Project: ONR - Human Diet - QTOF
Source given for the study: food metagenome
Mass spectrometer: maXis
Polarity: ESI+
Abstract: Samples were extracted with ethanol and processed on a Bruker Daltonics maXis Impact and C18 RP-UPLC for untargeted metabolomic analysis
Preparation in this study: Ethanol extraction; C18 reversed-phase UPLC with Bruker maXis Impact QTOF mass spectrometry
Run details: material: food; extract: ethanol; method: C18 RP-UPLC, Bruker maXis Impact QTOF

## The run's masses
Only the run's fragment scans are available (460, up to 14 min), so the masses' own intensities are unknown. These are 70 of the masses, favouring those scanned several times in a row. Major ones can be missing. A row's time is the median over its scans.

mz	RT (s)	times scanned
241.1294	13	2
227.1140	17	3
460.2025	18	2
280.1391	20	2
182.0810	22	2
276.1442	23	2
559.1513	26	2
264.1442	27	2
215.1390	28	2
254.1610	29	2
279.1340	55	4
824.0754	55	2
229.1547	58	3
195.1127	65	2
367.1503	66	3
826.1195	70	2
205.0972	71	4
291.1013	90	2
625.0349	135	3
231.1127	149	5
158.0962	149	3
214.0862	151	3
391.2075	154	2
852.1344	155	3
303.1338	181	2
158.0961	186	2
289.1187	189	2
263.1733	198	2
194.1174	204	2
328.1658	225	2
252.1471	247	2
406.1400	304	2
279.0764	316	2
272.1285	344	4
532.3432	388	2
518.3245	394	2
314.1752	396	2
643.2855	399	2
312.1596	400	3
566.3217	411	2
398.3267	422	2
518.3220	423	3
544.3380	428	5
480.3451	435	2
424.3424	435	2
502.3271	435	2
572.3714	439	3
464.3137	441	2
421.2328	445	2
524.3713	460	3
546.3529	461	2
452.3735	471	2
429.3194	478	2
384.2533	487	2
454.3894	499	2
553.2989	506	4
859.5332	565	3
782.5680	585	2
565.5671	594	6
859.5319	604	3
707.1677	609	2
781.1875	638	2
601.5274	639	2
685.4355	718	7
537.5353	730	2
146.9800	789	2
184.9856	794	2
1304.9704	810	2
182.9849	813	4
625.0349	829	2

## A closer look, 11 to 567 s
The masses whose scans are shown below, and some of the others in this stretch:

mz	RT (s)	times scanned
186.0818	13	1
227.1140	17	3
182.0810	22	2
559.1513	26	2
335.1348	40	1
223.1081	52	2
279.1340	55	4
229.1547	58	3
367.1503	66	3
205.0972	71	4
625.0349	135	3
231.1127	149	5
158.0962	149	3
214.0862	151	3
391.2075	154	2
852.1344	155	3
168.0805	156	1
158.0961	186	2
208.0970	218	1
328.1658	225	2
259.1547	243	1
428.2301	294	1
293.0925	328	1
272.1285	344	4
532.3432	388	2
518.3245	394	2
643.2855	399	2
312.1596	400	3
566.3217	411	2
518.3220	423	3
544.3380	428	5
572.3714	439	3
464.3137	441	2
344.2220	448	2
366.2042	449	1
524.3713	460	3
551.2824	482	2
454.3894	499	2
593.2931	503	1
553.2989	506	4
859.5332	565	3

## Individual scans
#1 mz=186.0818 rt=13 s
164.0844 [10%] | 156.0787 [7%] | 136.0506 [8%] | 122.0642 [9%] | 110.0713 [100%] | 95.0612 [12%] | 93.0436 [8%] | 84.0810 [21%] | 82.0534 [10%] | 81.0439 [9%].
Small ions: 110.0713 C5H8N3+. Commonly read as 110.0713 (histidine immonium), though other structures fit.

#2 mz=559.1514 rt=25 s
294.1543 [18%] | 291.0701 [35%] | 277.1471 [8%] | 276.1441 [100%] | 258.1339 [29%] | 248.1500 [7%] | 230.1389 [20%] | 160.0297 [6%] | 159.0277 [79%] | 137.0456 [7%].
Ion formula C20H24N8NaO10+; adduct and structure open. Confidence 0.98. Likely class: Purine nucleosides.
Peak assignments: 230.1389 = C11H20NO4+; 159.0277 = C5H4N4NaO+; 137.0456 = C5H5N4O+

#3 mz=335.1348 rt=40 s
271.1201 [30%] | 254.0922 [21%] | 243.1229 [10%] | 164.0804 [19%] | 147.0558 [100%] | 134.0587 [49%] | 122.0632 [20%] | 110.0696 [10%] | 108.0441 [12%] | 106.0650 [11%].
Likely formula C15H18N4O5 ([M+H]+, ion C15H19N4O5+). Confidence 0.74. Likely class: Carboxylic acids and derivatives.
Peak assignments: 254.0922 = C14H12N3O2+; 147.0558 = C8H7N2O+; 134.0587 = C6H6N4+•; 108.0441 = C6H6NO+; 106.0650 = C7H8N+

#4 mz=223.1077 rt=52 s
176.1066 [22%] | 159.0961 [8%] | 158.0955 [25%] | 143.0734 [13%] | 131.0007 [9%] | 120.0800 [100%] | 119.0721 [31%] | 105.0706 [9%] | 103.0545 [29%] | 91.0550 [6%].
Likely formula C11H14N2O3 ([M+H]+, ion C11H15N2O3+). Confidence 0.72.
Peak assignments: 143.0734 = C10H9N+•; 120.0800 = C8H10N+; 119.0721 = C8H9N+•; 105.0706 = C8H9+; 103.0545 = C8H7+; 91.0550 = C7H7+

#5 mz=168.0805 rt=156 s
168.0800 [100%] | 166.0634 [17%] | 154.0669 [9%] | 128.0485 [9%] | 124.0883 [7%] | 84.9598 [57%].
Ion formula probably C12H10N+. May be an in-source fragment.

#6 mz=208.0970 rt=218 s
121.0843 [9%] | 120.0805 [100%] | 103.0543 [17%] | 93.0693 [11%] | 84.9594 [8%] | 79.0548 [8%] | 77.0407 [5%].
[M+H]+ of C11H13NO3, probably N-acetylphenylalanine, CC(=O)NC(Cc1ccccc1)C(=O)O. Confidence 0.88. Likely class: Carboxylic acids and derivatives.
Peak assignments: 120.0805 = C8H10N+ phenylalanine immonium; 103.0543 = C8H7+; 93.0693 = C7H9+ from *Cc1ccccc1; 79.0548 = C6H7+ from *c1ccccc1
Chance of each structure for C11H13NO3 [M+H]+: N-acetylphenylalanine, CC(=O)NC(Cc1ccccc1)C(=O)O, p=0.88; something else, p=0.12

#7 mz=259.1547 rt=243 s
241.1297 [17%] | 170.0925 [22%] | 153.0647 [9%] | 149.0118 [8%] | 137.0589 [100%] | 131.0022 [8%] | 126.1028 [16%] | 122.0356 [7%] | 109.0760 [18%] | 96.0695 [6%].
Small ions: 126.1028 C6H12N3+, 109.0760 C6H9N2+.

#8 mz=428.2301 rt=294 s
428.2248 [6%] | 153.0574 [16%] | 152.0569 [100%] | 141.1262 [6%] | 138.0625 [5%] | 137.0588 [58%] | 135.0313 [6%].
No confident match or formula.

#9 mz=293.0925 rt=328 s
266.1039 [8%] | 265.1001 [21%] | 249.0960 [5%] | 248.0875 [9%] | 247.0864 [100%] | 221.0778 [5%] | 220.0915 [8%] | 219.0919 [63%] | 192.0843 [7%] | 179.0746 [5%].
Ion formula probably C17H13N2O3+. The call may need more than this one scan. Confidence 0.66.
Peak assignments: 247.0864 = C16H11N2O+; 219.0919 = C15H11N2+
Chance of each structure for C17H12N2O3 [M+H]+: Cc1ccc(-c2nc(C(=O)O)cc3c2[nH]c2ccccc23)o1 (in silico), p=0.11; O=C(O)Cc1c2ccccc2n2c1[nH]c(=O)c1ccccc12, p=0.04; something else, p=0.85

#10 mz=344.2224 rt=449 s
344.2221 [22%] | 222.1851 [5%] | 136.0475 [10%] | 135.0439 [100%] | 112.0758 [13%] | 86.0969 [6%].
[M+H]+, C21H29NO3, O=C(CCCCCCC=Cc1ccc2c(c1)OCO2)N1CCCCC1, Piperolein B [level 2]. Belongs to Benzodioxoles.
Peak assignments: 344.2221 = C21H30NO3+ precursor; 222.1851 = C14H24NO+ from *C=CCCCCCCC(=O)N1CCCCC1; 135.0439 = C8H7O2+; 112.0758 = C6H10NO+ from *C(=O)N1CCCCC1; 86.0969 = C5H12N+ from *N1CCCCC1

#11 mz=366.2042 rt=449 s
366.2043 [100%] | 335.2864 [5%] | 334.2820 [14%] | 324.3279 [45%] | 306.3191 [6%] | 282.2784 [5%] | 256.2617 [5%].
Comes out with scan 10, and the two masses fit one molecule, C21H29NO3, as [M+H]+ there and [M+Na]+ here. The ion is then C21H29NNaO3+.

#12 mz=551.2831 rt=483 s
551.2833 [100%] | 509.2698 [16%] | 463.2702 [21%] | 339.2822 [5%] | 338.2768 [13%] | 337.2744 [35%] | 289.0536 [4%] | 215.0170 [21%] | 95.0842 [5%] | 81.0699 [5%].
Small ions: 81.0699 C6H9+.

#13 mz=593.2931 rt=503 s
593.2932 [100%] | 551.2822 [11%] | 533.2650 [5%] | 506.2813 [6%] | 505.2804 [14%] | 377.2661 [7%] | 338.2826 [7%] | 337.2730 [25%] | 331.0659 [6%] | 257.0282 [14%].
Precursor loses C2H2O to 551.2822.

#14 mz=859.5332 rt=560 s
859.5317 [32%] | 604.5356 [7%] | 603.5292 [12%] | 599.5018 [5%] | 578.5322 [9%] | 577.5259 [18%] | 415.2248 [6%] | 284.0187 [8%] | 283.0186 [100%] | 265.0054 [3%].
Likely formula C43H81O13P ([M+Na]+, ion C43H81NaO13P+). Confidence 0.97. Likely class: Glycerophospholipids.
Peak assignments: 859.5317 = C43H81NaO13P+ precursor; 283.0186 = C6H13NaO9P+

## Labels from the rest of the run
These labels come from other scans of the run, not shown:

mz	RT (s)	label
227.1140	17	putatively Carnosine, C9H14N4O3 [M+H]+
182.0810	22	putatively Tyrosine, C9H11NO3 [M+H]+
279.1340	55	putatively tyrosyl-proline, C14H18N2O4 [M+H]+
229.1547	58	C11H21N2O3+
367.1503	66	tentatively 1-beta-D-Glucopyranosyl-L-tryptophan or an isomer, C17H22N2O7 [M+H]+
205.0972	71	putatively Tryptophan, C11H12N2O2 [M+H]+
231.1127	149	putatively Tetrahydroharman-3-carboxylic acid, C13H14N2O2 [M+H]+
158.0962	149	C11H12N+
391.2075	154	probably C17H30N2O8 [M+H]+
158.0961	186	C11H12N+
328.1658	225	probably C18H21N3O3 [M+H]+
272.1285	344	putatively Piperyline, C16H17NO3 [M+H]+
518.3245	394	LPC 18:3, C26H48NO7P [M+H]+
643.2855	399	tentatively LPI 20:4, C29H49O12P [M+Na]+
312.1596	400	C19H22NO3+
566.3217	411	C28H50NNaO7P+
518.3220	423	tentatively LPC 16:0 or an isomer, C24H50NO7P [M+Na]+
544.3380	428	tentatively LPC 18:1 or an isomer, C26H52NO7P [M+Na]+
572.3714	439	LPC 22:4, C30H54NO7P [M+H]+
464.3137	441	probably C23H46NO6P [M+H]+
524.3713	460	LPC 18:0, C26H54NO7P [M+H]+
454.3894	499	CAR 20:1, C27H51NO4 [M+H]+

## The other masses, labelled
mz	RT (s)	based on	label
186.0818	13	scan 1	unlabelled
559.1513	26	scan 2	C20H24N8NaO10+
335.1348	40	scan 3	probably C15H18N4O5 [M+H]+
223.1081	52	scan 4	probably C11H14N2O3 [M+H]+
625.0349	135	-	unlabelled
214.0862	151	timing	probably [M+H-NH3]+ of the molecule that gives 231.1127 (putatively Tetrahydroharman-3-carboxylic acid)
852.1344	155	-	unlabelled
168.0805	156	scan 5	tentatively C12H10N+
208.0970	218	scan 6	likely N-acetylphenylalanine, C11H13NO3 [M+H]+
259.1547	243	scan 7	unlabelled
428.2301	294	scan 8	unlabelled
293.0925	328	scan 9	tentatively C17H13N2O3+
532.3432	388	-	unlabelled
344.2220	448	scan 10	putatively Piperolein B, C21H29NO3 [M+H]+
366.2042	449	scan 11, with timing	probably [M+Na]+ of the molecule that gives 344.2220 (putatively Piperolein B)
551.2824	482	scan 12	unlabelled
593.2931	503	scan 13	unlabelled
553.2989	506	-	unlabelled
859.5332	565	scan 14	probably C43H81O13P [M+Na]+

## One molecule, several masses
- At 149 s, 2 masses probably come from one molecule, putatively Tetrahydroharman-3-carboxylic acid (C13H14N2O2): 231.1127 [M+H]+ and 214.0862 [M+H-NH3]+.
- At 448 s, 2 masses probably come from one molecule, putatively Piperolein B (C21H29NO3): 344.2220 [M+H]+ and 366.2042 [M+Na]+.